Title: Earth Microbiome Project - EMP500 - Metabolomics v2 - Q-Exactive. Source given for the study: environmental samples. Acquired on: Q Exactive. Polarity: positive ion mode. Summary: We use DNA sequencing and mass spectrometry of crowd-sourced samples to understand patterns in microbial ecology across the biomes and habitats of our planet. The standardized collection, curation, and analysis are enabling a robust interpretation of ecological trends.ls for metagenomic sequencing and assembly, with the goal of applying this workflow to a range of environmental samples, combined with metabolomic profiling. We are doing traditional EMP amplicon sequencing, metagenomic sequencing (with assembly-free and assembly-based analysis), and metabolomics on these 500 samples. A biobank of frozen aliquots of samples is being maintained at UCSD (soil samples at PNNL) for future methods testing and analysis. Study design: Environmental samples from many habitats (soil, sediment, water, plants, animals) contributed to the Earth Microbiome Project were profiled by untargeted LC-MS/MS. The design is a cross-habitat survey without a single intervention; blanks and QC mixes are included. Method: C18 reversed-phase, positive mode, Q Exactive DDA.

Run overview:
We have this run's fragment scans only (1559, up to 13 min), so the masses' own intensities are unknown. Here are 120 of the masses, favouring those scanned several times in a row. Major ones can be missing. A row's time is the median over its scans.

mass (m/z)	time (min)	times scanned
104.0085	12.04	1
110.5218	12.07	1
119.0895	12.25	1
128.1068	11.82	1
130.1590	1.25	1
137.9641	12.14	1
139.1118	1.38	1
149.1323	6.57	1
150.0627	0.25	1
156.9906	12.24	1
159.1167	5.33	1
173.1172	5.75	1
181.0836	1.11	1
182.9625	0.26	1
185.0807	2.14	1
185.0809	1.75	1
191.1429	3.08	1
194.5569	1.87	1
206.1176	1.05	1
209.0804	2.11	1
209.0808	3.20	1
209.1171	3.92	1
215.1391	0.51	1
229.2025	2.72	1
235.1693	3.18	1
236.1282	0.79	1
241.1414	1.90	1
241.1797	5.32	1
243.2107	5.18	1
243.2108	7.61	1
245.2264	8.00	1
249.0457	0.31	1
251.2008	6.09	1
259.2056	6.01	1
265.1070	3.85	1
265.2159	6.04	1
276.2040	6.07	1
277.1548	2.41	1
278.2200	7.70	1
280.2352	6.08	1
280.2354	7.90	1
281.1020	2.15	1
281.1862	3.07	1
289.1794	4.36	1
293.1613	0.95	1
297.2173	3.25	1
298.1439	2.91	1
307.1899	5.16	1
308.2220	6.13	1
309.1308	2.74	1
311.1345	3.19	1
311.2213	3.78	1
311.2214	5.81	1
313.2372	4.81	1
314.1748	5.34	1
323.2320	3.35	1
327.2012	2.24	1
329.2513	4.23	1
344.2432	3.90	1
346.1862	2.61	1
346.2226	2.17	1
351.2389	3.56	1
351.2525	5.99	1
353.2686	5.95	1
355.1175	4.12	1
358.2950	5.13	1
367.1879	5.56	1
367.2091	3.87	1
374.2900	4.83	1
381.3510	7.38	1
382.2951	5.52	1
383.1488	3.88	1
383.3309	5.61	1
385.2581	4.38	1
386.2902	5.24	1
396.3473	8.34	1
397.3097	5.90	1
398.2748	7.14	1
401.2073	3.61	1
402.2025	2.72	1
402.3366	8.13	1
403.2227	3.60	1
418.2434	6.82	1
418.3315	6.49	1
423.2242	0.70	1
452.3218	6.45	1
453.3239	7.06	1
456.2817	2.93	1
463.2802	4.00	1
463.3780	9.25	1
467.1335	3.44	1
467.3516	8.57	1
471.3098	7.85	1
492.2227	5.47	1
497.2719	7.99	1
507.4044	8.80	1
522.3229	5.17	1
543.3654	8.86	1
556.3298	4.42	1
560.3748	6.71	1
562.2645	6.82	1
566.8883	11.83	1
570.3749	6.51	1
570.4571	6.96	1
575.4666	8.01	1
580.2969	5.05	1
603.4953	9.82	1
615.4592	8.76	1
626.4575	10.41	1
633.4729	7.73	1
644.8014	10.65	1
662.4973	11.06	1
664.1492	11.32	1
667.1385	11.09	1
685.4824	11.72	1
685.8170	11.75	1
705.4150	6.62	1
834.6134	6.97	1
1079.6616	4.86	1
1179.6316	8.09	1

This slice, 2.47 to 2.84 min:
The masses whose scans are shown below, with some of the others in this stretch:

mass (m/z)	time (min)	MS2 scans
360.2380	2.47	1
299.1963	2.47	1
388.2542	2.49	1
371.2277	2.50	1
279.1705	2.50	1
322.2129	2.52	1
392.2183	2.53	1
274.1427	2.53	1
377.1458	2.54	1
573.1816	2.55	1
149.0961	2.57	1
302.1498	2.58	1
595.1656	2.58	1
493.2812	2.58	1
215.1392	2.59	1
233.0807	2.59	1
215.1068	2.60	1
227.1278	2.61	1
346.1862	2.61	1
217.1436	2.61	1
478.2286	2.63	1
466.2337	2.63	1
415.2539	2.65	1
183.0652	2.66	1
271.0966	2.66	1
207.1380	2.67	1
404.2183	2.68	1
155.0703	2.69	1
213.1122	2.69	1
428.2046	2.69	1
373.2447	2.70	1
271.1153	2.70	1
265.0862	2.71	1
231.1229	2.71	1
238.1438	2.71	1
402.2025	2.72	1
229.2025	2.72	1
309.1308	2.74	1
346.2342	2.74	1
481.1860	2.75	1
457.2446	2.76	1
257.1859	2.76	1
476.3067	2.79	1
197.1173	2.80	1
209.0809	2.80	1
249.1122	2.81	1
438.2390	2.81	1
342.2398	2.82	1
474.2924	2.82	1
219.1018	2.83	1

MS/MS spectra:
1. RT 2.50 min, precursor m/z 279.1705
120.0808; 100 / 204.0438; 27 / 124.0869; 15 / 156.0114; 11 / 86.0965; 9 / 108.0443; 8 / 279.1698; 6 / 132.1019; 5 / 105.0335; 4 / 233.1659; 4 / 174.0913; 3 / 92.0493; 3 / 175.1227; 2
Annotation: C15H23N2O3+; most likely C15H22N2O3 as [M+H]+. No structure assigned. Likely class: Carboxylic acids and derivatives.
Peak assignments:
  86.0965 = C5H12N+ (C10H11NO3 lost)
  105.0335 = C7H5O+ (C8H18N2O2 lost)
  108.0443 = C6H6NO+ (C9H17NO2 lost)
  120.0808 = C8H10N+ (C7H13NO3 lost)
  132.1019 = C6H14NO2+ (C9H9NO lost)
  279.1698 = C15H23N2O3+ precursor
Candidates for C15H22N2O3 [M+H]+, with the chance of each:
  H-Phe-Leu-OH, CC(C)CC(NC(=O)C(N)Cc1ccccc1)C(=O)O: 0.06
  Phenylalanylisoleucine, CCC(C)C(NC(=O)C(N)Cc1ccccc1)C(=O)O: 0.04
  something else: 0.90

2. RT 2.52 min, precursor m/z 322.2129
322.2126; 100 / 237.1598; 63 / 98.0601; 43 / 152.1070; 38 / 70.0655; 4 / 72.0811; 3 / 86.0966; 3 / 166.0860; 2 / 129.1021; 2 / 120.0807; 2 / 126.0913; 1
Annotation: C17H28N3O3+; most likely C17H27N3O3 as [M+H]+. No structure assigned.
Peak assignments:
  70.0655 = C4H8N+
  72.0811 = C4H10N+
  86.0966 = C5H12N+
  98.0601 = C5H8NO+
  152.1070 = C9H14NO+ (C8H14N2O2 lost)
  237.1598 = C13H21N2O2+ (C4H7NO lost)
  322.2126 = C17H28N3O3+ precursor

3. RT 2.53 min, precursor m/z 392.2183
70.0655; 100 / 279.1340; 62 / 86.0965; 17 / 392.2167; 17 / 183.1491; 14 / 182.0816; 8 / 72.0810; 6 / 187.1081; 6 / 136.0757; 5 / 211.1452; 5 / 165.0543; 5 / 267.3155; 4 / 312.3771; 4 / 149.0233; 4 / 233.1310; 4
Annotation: Tentatively Ile-Pro-Tyr, CCC(C)C(N)C(=O)N1CCCC1C(=O)NC(Cc1ccc(O)cc1)C(=O)O or a related isomer (C20H29N3O5, [M+H]+).
Peak assignments:
  70.0655 = C4H8N+
  72.0810 = C4H10N+
  86.0965 = C5H12N+
  136.0757 = C8H10NO+
  165.0543 = C9H9O3+
  182.0816 = C9H12NO3+
  183.1491 = C10H19N2O+
  187.1081 = C8H15N2O3+
  279.1340 = C14H19N2O4+ (C6H11NO lost)
  392.2167 = C20H30N3O5+ precursor
Candidates for C20H29N3O5 [M+H]+, with the chance of each:
  Ile-Pro-Tyr, CCC(C)C(N)C(=O)N1CCCC1C(=O)NC(Cc1ccc(O)cc1)C(=O)O: 0.29
  Leu-Pro-Tyr, CC(C)CC(N)C(=O)N1CCCC1C(=O)NC(Cc1ccc(O)cc1)C(=O)O: 0.15
  something else: 0.56

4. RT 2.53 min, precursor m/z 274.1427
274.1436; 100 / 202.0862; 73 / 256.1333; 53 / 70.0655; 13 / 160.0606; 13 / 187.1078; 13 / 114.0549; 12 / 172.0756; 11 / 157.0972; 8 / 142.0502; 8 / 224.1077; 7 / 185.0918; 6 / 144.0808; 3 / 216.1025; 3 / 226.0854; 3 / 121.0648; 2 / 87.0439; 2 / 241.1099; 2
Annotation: C16H20NO3+; most likely C16H19NO3 as [M+H]+. No structure assigned. Likely class: Quinolines and derivatives.
Peak assignments:
  70.0655 = C4H8N+
  114.0549 = C5H8NO2+ (C11H12O lost)
  142.0502 = C6H8NO3+ (C10H12 lost)
  144.0808 = C10H10N+ (C6H10O3 lost)
  172.0756 = C11H10NO+ (C5H10O2 lost)
  202.0862 = C12H12NO2+ (C4H8O lost)
  216.1025 = C13H14NO2+ (C3H6O lost)
  224.1077 = C15H14NO+
  256.1333 = C16H18NO2+ (H2O lost)
  274.1436 = C16H20NO3+ precursor
Candidates, with the chance of each:
  Edulinine, COc1c(CC(O)C(C)(C)O)c(=O)n(C)c2ccccc12 as [M+H-H2O]+: 0.08
  Orijanone, COc1c(CC(=O)C(C)C)c(=O)n(C)c2ccccc12 as [M+H]+: 0.07
  COc1c2c(nc3c(C)cccc13)OC(C(C)(C)O)C2 as [M+H]+ (in silico): 0.04
  COc1c(CC2OC2(C)C)c(=O)n(C)c2ccccc12 as [M+H]+: 0.04
  something else: 0.77

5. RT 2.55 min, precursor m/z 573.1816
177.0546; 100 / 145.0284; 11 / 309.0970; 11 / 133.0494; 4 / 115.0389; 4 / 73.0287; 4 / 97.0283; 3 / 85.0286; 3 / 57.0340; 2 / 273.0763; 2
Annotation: Best ion formula, uncertain: C25H33O15+.
Peak assignments:
  115.0389 = C5H7O3+
  133.0494 = C5H9O4+
  145.0284 = C9H5O2+
  177.0546 = C10H9O3+
  309.0970 = C15H17O7+

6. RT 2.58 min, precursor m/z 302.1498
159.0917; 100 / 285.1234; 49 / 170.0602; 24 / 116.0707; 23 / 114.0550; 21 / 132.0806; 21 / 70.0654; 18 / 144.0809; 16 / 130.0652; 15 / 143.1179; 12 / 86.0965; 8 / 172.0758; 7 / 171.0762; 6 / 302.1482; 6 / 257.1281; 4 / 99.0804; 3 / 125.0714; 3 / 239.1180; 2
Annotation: Formula C16H19N3O3, ion [M+H]+. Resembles trp-pro (OC(=O)C1CCCN1C(=O)C(N)Cc1c[nH]c2ccccc12) but not peak for peak; possibly an isomer. Class: Organic acids and derivatives / Carboxylic acids and derivatives.
Peak assignments:
  132.0806 = C9H10N+ (C7H10N2O3 lost)
  144.0809 = C10H10N+ (C6H10N2O3 lost)
  159.0917 = C10H11N2+ (C6H9NO3 lost)
  170.0602 = C11H8NO+ (C5H12N2O2 lost)
  257.1281 = C15H17N2O2+ (CH3NO lost)
  285.1234 = C16H17N2O3+ (NH3 lost)
  302.1482 = C16H20N3O3+ precursor

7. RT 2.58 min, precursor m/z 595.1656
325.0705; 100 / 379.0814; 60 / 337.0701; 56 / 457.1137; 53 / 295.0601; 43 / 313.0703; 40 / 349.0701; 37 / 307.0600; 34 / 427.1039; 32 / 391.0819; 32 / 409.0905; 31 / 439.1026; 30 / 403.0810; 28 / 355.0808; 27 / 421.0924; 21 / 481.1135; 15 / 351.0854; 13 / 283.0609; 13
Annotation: Composition C27H31O15+; not identified further.
Peak assignments:
  283.0609 = C16H11O5+
  295.0601 = C17H11O5+
  307.0600 = C18H11O5+
  313.0703 = C17H13O6+
  325.0705 = C18H13O6+
  337.0701 = C19H13O6+
  351.0854 = C20H15O6+
  355.0808 = C19H15O7+
  457.1137 = C23H21O10+ (C4H10O5 lost)
  481.1135 = C25H21O10+

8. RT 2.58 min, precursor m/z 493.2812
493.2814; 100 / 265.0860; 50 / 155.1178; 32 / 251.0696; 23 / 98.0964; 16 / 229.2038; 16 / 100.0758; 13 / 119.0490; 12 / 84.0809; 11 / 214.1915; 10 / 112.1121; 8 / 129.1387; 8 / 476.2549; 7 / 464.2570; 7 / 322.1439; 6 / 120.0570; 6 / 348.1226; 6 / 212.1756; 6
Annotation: Tentatively O=C1C2c3cc(ccc3OC2c2ccc(O)cc2)C2CC(O)=NCCCN1CCCCNCCCN2 or a related isomer (C28H36N4O4, [M+H]+). Likely class: 2-arylbenzofuran flavonoids.
Peak assignments:
  84.0809 = C5H10N+
  98.0964 = C6H12N+
  100.0758 = C5H10NO+
  112.1121 = C7H14N+
  119.0490 = C8H7O+
  120.0570 = C8H8O+•
  129.1387 = C7H17N2+
  155.1178 = C8H15N2O+
  212.1756 = C11H22N3O+
  214.1915 = C11H24N3O+
  251.0696 = C16H11O3+
  265.0860 = C17H13O3+
  322.1439 = C20H20NO3+ (C8H17N3O lost)
  348.1226 = C21H18NO4+ (C7H19N3 lost)
  476.2549 = C28H34N3O4+ (NH3 lost)
  493.2814 = C28H37N4O4+ precursor
Candidates for C28H36N4O4 [M+H]+, with the chance of each:
  O=C1C2c3cc(ccc3OC2c2ccc(O)cc2)C2CC(O)=NCCCN1CCCCNCCCN2: 0.35
  O=C1CC2NCCCNCCCCN(CCCN1)C(=O)C=Cc1ccc(O)c(c1)Oc1ccc2cc1: 0.12
  O=C1CC2NCCCNCCCCN(CCCN1)C(=O)C1c3c(cccc32)OC1c1ccc(O)cc1: 0.11
  O=C1CC2NCCCCNCCCN(CCCN1)C(=O)C1c3cc2ccc3OC1c1ccc(O)cc1: 0.06
  something else: 0.36

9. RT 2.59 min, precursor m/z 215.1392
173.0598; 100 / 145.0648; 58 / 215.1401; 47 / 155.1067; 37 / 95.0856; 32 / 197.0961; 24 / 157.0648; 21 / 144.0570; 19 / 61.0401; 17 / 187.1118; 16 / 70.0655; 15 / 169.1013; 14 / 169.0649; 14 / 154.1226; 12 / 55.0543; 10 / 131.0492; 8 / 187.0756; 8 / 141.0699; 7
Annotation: Composition C10H19N2O3+; not identified further. This scan alone may not settle the call. Some main peaks are unassigned, so the spectrum may be mixed.

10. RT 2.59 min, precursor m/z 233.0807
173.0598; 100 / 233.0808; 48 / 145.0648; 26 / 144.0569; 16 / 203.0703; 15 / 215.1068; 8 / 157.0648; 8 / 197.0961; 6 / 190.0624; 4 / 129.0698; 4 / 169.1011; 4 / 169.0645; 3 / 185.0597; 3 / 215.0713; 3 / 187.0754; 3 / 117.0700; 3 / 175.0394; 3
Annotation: Composition C13H13O4+; not identified further.
Peak assignments:
  144.0569 = C10H8O+•
  145.0648 = C10H9O+ (C3H4O3 lost)
  157.0648 = C11H9O+ (C2H4O3 lost)
  173.0598 = C11H9O2+ (C2H4O2 lost)
  203.0703 = C12H11O3+ (CH2O lost)
  233.0808 = C13H13O4+ precursor

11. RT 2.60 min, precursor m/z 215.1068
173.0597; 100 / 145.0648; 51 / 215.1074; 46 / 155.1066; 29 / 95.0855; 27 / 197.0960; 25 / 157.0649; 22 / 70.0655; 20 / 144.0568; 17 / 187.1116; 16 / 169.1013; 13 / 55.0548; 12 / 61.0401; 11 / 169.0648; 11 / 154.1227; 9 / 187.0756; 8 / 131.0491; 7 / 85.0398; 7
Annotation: Formula only (level 4): ion C14H15O2+; adduct uncertain.
Peak assignments:
  55.0548 = C4H7+ (C10H8O2 lost)
  95.0855 = C7H11+ (C7H4O2 lost)
  131.0491 = C9H7O+ (C5H8O lost)
  144.0568 = C10H8O+•
  145.0648 = C10H9O+ (C4H6O lost)
  157.0649 = C11H9O+ (C3H6O lost)
  169.0648 = C12H9O+ (C2H6O lost)
  169.1013 = C13H13+ (CH2O2 lost)
  173.0597 = C11H9O2+ (C3H6 lost)
  187.0756 = C12H11O2+ (C2H4 lost)
  187.1116 = C13H15O+ (CO lost)
  197.0960 = C14H13O+ (H2O lost)
  215.1074 = C14H15O2+ precursor

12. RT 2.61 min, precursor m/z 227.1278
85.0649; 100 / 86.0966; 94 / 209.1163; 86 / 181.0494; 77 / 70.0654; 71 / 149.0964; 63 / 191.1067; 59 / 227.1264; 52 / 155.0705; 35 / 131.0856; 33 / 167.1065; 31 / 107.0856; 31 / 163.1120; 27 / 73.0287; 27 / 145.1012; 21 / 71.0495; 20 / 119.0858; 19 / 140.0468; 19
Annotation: Mass differences fit H2O to 209.1163, 2 H2O to 191.1067, C2H4O2 to 167.1065, CH2O2 + H2O to 163.1120. By mass alone: 163.1120 C11H15O+, 155.0705 C8H11O3+, 149.0964 C10H13O+, 119.0858 C9H11+, 107.0856 C8H11+, 86.0966 C5H12N+, 85.0649 C5H9O+, 73.0287 C3H5O2+, 71.0495 C4H7O+, 70.0654 C4H8N+.

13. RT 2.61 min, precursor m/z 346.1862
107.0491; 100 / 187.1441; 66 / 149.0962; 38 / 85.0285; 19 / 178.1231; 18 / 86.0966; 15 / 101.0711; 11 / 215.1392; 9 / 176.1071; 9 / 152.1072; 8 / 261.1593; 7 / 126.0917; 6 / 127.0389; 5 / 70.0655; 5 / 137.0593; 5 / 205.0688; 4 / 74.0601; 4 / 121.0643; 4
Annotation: C16H28NO7+; most likely C16H24O7 as [M+NH4]+. No structure assigned.
Peak assignments:
  85.0285 = C4H5O2+
  107.0491 = C7H7O+
  121.0643 = C8H9O+
  127.0389 = C6H7O3+
  137.0593 = C8H9O2+
  149.0962 = C10H13O+ (C6H15NO6 lost)
  152.1072 = C9H14NO+ (C7H14O6 lost)
  176.1071 = C11H14NO+
  178.1231 = C11H16NO+ (C5H12O6 lost)
Candidates for C16H24O7 [M+NH4]+, with the chance of each:
  Rhododendrin, CC(CCc1ccc(O)cc1)OC1OC(CO)C(O)C(O)C1O: 0.42
  CC(O)CCc1ccc(OC2OC(CO)C(O)C(O)C2O)cc1: 0.18
  something else: 0.40

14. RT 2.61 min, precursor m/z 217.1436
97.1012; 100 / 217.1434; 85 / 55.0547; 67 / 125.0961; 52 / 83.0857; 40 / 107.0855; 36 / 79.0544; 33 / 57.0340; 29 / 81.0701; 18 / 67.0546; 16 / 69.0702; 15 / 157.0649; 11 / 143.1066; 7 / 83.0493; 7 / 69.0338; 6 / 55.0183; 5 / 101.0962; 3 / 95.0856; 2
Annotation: Tentatively the lipid MG 8:0;O (C11H22O5, [M+H-H2O]+).
Peak assignments:
  55.0183 = C3H3O+ (C8H18O3 lost)
  55.0547 = C4H7+ (C7H14O4 lost)
  57.0340 = C3H5O+ (C8H16O3 lost)
  67.0546 = C5H7+ (C6H14O4 lost)
  69.0338 = C4H5O+ (C7H16O3 lost)
  69.0702 = C5H9+ (C6H12O4 lost)
  79.0544 = C6H7+
  81.0701 = C6H9+ (C5H12O4 lost)
  83.0493 = C5H7O+ (C6H14O3 lost)
  83.0857 = C6H11+ (C5H10O4 lost)
  97.1012 = C7H13+ (C4H8O4 lost)
  107.0855 = C8H11+
  125.0961 = C8H13O+ (C3H8O3 lost)
  143.1066 = C8H15O2+ (C3H6O2 lost)
  217.1434 = C11H21O4+ precursor

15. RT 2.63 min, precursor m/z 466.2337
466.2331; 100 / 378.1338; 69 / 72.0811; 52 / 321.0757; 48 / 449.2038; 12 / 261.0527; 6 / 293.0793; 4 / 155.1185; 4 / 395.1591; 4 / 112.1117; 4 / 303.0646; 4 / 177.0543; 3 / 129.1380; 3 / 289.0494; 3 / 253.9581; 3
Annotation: Level 4: C26H32N3O5+.
Peak assignments:
  72.0811 = C4H10N+
  112.1117 = C7H14N+
  129.1380 = C7H17N2+
  155.1185 = C8H15N2O+
  177.0543 = C10H9O3+
  321.0757 = C19H13O5+ (C7H19N3 lost)
  378.1338 = C22H20NO5+ (C4H12N2 lost)
  395.1591 = C22H23N2O5+ (C4H9N lost)
  466.2331 = C26H32N3O5+ precursor

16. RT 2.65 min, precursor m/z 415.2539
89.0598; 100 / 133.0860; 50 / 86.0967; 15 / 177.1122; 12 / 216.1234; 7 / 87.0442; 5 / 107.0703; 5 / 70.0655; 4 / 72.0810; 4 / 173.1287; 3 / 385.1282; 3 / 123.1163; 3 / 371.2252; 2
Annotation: By mass alone: 133.0860 C6H13O3+, 89.0598 C4H9O2+, 86.0967 C5H12N+.

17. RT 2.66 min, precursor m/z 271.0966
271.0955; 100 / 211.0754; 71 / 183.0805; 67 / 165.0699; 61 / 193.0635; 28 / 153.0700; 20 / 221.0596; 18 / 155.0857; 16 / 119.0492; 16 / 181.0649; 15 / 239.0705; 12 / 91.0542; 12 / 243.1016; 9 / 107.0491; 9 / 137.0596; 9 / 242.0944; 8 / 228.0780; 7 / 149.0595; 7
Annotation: Tentatively COc1cc(C=Cc2ccc(O)c(C=O)c2)ccc1O or a related isomer (C16H14O4, [M+H]+). Likely class: Stilbenes.
Peak assignments:
  91.0542 = C7H7+ (C9H8O4 lost)
  107.0491 = C7H7O+ (C9H8O3 lost)
  119.0492 = C8H7O+ (C8H8O3 lost)
  137.0596 = C8H9O2+ (C8H6O2 lost)
  149.0595 = C9H9O2+ (C7H6O2 lost)
  153.0700 = C12H9+ (C4H6O4 lost)
  155.0857 = C12H11+ (C4H4O4 lost)
  165.0699 = C13H9+ (C3H6O4 lost)
  181.0649 = C13H9O+ (C3H6O3 lost)
  183.0805 = C13H11O+ (C3H4O3 lost)
  211.0754 = C14H11O2+ (C2H4O2 lost)
  221.0596 = C15H9O2+
  228.0780 = C14H12O3+•
  239.0705 = C15H11O3+ (CH4O lost)
  242.0944 = C15H14O3+•
  243.1016 = C15H15O3+ (CO lost)
  271.0955 = C16H15O4+ precursor
Candidates for C16H14O4 [M+H]+, with the chance of each:
  COc1cc(C=Cc2ccc(O)c(C=O)c2)ccc1O: 0.12
  COc1cc(C=Cc2ccc(O)cc2)cc(C=O)c1O (in silico): 0.05
  something else: 0.83

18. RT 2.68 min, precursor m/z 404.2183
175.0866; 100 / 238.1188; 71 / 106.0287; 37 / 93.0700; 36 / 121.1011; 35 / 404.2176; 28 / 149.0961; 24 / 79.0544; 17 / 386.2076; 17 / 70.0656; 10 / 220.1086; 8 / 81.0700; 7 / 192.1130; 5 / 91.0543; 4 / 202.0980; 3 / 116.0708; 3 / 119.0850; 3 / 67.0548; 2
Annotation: Best ion formula, uncertain: C21H30N3O5+.
Peak assignments:
  70.0656 = C4H8N+
  79.0544 = C6H7+
  81.0700 = C6H9+
  93.0700 = C7H9+
  106.0287 = C6H4NO+
  121.1011 = C9H13+
  149.0961 = C10H13O+
  175.0866 = C10H11N2O+
  192.1130 = C10H14N3O+
  220.1086 = C11H14N3O2+ (C10H16O3 lost)
  238.1188 = C11H16N3O3+ (C10H14O2 lost)
  386.2076 = C21H28N3O4+ (H2O lost)
  404.2176 = C21H30N3O5+ precursor

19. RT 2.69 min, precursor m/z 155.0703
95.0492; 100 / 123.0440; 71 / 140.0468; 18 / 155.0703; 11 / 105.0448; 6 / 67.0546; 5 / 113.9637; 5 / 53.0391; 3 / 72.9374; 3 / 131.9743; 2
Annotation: Composition C8H11O3+; not identified further. Possibly formed in the source.
Peak assignments:
  67.0546 = C5H7+ (C3H4O3 lost)
  95.0492 = C6H7O+ (C2H4O2 lost)
  123.0440 = C7H7O2+ (CH4O lost)
  140.0468 = C7H8O3+•
  155.0703 = C8H11O3+ precursor

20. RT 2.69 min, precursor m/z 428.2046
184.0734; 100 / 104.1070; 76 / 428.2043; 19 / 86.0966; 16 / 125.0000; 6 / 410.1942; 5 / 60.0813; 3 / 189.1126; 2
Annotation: Probably LPC 9:1;O2, C17H34NO9P, as [M+H]+.
Peak assignments:
  86.0966 = C5H12N+
  104.1070 = C5H14NO+
  125.0000 = C2H6O4P+
  184.0734 = C5H15NO4P+
  410.1942 = C17H33NO8P+ (H2O lost)
  428.2043 = C17H35NO9P+ precursor

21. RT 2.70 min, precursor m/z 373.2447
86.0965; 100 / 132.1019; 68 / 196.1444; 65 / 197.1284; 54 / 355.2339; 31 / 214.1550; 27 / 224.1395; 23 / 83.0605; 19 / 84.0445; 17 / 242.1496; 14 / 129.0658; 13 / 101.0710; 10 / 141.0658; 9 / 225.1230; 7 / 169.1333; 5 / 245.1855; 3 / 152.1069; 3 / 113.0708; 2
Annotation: C17H33N4O5+; most likely C17H32N4O5 as [M+H]+. No structure assigned.
Peak assignments:
  83.0605 = C4H7N2+
  84.0445 = C4H6NO+
  86.0965 = C5H12N+
  101.0710 = C4H9N2O+
  129.0658 = C5H9N2O2+
  132.1019 = C6H14NO2+
  141.0658 = C6H9N2O2+
  169.1333 = C9H17N2O+
  196.1444 = C10H18N3O+ (C7H15NO4 lost)
  197.1284 = C10H17N2O2+ (C7H16N2O3 lost)
  214.1550 = C10H20N3O2+ (C7H13NO3 lost)
  224.1395 = C11H18N3O2+ (C6H15NO3 lost)
  225.1230 = C11H17N2O3+ (C6H16N2O2 lost)
  242.1496 = C11H20N3O3+ (C6H13NO2 lost)
  355.2339 = C17H31N4O4+ (H2O lost)
Candidates for C17H32N4O5 [M+H]+, with the chance of each:
  Gln-Ile-Leu, CCC(C)C(NC(=O)C(N)CCC(N)=O)C(=O)NC(CC(C)C)C(=O)O: 0.08
  Gln-Leu-Ile, CCC(C)C(NC(=O)C(CC(C)C)NC(=O)C(N)CCC(N)=O)C(=O)O: 0.05
  Gln-Leu-Leu, CC(C)CC(NC(=O)C(CC(C)C)NC(=O)C(N)CCC(N)=O)C(=O)O: 0.05
  something else: 0.82

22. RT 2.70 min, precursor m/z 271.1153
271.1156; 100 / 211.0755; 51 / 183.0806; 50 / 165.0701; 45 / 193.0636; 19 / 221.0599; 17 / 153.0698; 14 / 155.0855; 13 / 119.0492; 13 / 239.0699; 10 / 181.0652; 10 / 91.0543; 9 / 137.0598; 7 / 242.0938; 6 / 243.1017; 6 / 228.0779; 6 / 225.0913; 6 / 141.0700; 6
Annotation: Probably not a sample metabolite as such: calcium adduct ion, CaC11H23N2OS+.

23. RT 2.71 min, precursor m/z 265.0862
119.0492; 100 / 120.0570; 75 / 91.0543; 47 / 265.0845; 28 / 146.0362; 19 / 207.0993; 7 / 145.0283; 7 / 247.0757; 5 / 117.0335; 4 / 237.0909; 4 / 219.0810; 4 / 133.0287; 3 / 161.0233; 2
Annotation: Composition C17H13O3+; not identified further.
Peak assignments:
  91.0543 = C7H7+ (C10H6O3 lost)
  117.0335 = C8H5O+ (C9H8O2 lost)
  119.0492 = C8H7O+ (C9H6O2 lost)
  120.0570 = C8H8O+•
  145.0283 = C9H5O2+ (C8H8O lost)
  146.0362 = C9H6O2+•
  247.0757 = C17H11O2+ (H2O lost)
  265.0845 = C17H13O3+ precursor

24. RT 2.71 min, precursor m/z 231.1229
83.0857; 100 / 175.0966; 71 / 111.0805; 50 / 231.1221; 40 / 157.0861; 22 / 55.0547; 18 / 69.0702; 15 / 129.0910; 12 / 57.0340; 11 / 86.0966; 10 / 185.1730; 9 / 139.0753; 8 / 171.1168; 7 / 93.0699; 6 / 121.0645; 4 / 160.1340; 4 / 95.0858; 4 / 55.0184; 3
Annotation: Best formula C11H18O5 as [M+H]+; not identified further.
Peak assignments:
  55.0547 = C4H7+ (C7H12O5 lost)
  57.0340 = C3H5O+ (C8H14O4 lost)
  69.0702 = C5H9+ (C6H10O5 lost)
  83.0857 = C6H11+ (C5H8O5 lost)
  93.0699 = C7H9+ (C4H10O5 lost)
  95.0858 = C7H11+ (C4H8O5 lost)
  111.0805 = C7H11O+ (C4H8O4 lost)
  121.0645 = C8H9O+
  129.0910 = C7H13O2+ (C4H6O3 lost)
  139.0753 = C8H11O2+ (C3H8O3 lost)
  157.0861 = C8H13O3+ (C3H6O2 lost)
  175.0966 = C8H15O4+ (C3H4O lost)
  231.1221 = C11H19O5+ precursor

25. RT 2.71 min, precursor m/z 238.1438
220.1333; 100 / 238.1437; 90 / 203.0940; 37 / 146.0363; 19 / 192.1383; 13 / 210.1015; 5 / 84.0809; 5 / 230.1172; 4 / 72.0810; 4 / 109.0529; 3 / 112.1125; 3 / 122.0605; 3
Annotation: C13H20NO3+; most likely C13H19NO3 as [M+H]+. No structure assigned.
Peak assignments:
  84.0809 = C5H10N+ (C8H10O3 lost)
  192.1383 = C12H18NO+ (CH2O2 lost)
  220.1333 = C13H18NO2+ (H2O lost)
  238.1437 = C13H20NO3+ precursor

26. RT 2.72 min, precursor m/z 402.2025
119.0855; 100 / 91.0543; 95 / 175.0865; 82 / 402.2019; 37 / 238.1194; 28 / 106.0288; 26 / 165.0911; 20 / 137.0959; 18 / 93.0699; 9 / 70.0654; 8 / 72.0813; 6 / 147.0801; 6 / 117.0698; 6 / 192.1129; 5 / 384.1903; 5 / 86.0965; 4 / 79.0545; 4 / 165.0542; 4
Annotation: Best ion formula, uncertain: C21H28N3O5+.
Peak assignments:
  70.0654 = C4H8N+
  72.0813 = C4H10N+
  86.0965 = C5H12N+
  91.0543 = C7H7+
  93.0699 = C7H9+
  106.0288 = C6H4NO+
  117.0698 = C9H9+
  119.0855 = C9H11+
  137.0959 = C9H13O+
  147.0801 = C10H11O+
  165.0911 = C10H13O2+
  175.0865 = C10H11N2O+
  192.1129 = C10H14N3O+
  238.1194 = C11H16N3O3+ (C10H12O2 lost)
  402.2019 = C21H28N3O5+ precursor

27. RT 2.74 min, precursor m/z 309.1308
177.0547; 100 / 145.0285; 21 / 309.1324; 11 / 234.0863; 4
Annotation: Best ion formula, uncertain: C14H22NaO6+. This ion alone may not settle the call. Some main peaks are unassigned, so the spectrum may be mixed.

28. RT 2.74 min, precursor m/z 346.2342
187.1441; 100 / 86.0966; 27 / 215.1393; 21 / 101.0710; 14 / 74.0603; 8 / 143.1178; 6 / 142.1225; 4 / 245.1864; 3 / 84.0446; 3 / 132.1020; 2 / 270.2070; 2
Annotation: C16H32N3O5+; most likely C16H31N3O5 as [M+H]+. No structure assigned. Likely class: Polypeptides.
Peak assignments:
  74.0603 = C3H8NO+
  86.0966 = C5H12N+
  101.0710 = C4H9N2O+
  143.1178 = C7H15N2O+
  187.1441 = C9H19N2O2+ (C7H13NO3 lost)
  215.1393 = C10H19N2O3+ (C6H13NO2 lost)
Candidates for C16H31N3O5 [M+H]+, with the chance of each:
  Thr-Ile-Ile, CCC(C)C(NC(=O)C(NC(=O)C(N)C(C)O)C(C)CC)C(=O)O: 0.13
  Thr-Ile-Leu, CCC(C)C(NC(=O)C(N)C(C)O)C(=O)NC(CC(C)C)C(=O)O: 0.07
  Thr-Leu-Ile, CCC(C)C(NC(=O)C(CC(C)C)NC(=O)C(N)C(C)O)C(=O)O: 0.05
  something else: 0.75

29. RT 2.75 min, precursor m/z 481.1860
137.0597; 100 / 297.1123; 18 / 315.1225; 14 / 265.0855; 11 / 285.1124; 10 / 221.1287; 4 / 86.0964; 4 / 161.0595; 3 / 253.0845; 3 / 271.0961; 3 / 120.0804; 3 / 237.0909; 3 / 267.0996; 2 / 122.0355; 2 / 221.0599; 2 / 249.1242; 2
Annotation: Best ion formula, uncertain: C27H29O8+.
Peak assignments:
  137.0597 = C8H9O2+
  265.0855 = C17H13O3+
  285.1124 = C17H17O4+ (C10H12O4 lost)
  297.1123 = C18H17O4+ (C9H12O4 lost)
  315.1225 = C18H19O5+ (C9H10O3 lost)

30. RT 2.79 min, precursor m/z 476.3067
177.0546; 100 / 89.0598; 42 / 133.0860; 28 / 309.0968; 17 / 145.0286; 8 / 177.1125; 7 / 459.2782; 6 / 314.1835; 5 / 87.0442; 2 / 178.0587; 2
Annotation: [M+NH4]+ of C20H42O11; best candidate, uncertain: decaethylene glycol, OCCOCCOCCOCCOCCOCCOCCOCCOCCOCCO. Likely class: Organooxygen compounds.
Peak assignments:
  89.0598 = C4H9O2+
  133.0860 = C6H13O3+
  145.0286 = C9H5O2+
  177.0546 = C10H9O3+
  177.1125 = C8H17O4+
Candidates for C20H42O11 [M+NH4]+, with the chance of each:
  decaethylene glycol, OCCOCCOCCOCCOCCOCCOCCOCCOCCOCCO: 0.67
  something else: 0.33

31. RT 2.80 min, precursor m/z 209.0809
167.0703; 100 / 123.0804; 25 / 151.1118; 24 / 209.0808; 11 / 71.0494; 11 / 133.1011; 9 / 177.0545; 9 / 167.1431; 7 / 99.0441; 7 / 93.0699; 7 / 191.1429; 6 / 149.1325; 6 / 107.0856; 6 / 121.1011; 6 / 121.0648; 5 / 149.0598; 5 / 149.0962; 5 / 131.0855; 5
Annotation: C11H13O4+; most likely C11H14O5 as [M+H-H2O]+. No structure assigned. This scan alone may not settle the call.
Peak assignments:
  71.0494 = C4H7O+ (C7H6O3 lost)
  93.0699 = C7H9+ (C4H4O4 lost)
  99.0441 = C5H7O2+ (C6H6O2 lost)
  107.0856 = C8H11+ (C3H2O4 lost)
  121.0648 = C8H9O+ (C3H4O3 lost)
  121.1011 = C9H13+ (C2O4 lost)
  123.0804 = C8H11O+ (C3H2O3 lost)
  131.0855 = C10H11+ (CH2O4 lost)
  149.0598 = C9H9O2+ (C2H4O2 lost)
  167.0703 = C9H11O3+ (C2H2O lost)
  177.0545 = C10H9O3+ (CH4O lost)
  209.0808 = C11H13O4+ precursor

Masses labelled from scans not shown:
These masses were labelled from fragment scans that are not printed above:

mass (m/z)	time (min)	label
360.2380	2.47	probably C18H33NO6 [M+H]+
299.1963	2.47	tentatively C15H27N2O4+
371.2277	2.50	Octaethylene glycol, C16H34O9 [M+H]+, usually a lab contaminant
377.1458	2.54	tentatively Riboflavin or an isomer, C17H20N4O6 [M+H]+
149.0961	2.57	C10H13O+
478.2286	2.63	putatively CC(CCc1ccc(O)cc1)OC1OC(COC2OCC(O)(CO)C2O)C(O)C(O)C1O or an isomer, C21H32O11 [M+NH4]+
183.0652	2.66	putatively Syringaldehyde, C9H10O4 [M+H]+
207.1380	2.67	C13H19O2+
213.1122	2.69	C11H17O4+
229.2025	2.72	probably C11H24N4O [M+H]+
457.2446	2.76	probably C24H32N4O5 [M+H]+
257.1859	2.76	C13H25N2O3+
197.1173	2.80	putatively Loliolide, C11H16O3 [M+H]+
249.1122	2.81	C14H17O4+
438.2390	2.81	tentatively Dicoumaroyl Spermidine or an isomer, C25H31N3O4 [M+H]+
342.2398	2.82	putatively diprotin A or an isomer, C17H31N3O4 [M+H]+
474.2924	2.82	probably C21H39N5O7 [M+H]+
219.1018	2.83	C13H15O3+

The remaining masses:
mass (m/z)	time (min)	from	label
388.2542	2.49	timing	probably [M+NH4]+ of the molecule that gives 371.2277 (Octaethylene glycol), usually a lab contaminant
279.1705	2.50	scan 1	probably C15H22N2O3 [M+H]+
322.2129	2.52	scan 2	probably C17H27N3O3 [M+H]+
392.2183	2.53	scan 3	tentatively Ile-Pro-Tyr or an isomer, C20H29N3O5 [M+H]+
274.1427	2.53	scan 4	probably C16H19NO3 [M+H]+
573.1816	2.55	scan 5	tentatively C25H33O15+
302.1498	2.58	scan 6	tentatively trp-pro or an isomer, C16H19N3O3 [M+H]+
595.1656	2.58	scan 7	C27H31O15+
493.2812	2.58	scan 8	tentatively O=C1C2c3cc(ccc3OC2c2ccc(O)cc2)C2CC(O)=NCCCN1CCCCNCCCN2 or an isomer, C28H36N4O4 [M+H]+
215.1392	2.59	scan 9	probably C10H19N2O3+ (the spectrum may be mixed)
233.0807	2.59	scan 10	C13H13O4+
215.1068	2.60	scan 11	C14H15O2+
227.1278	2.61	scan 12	no label
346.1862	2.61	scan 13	probably C16H24O7 [M+NH4]+
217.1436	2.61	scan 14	tentatively MG 8:0;O, C11H22O5 [M+H-H2O]+
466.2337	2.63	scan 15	C26H32N3O5+
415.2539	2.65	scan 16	no label
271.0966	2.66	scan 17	tentatively COc1cc(C=Cc2ccc(O)c(C=O)c2)ccc1O or an isomer, C16H14O4 [M+H]+
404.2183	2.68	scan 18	tentatively C21H30N3O5+
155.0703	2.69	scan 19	C8H11O3+
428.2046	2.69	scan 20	likely LPC 9:1;O2, C17H34NO9P [M+H]+
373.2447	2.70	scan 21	probably C17H32N4O5 [M+H]+
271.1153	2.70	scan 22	probably a calcium adduct ion
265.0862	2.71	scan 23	C17H13O3+
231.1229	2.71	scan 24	probably C11H18O5 [M+H]+
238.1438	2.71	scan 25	probably C13H19NO3 [M+H]+
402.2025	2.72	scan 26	tentatively C21H28N3O5+
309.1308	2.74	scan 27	tentatively C14H22NaO6+ (the spectrum may be mixed)
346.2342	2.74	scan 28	probably C16H31N3O5 [M+H]+
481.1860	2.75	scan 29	tentatively C27H29O8+
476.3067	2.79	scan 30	tentatively decaethylene glycol, C20H42O11 [M+NH4]+, usually a lab contaminant
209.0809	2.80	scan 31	probably C11H14O5 [M+H-H2O]+

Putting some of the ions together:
- At 2.50 min, 2 masses probably come from one molecule, Octaethylene glycol (C16H34O9), usually a lab contaminant: 371.2277 [M+H]+ and 388.2542 [M+NH4]+.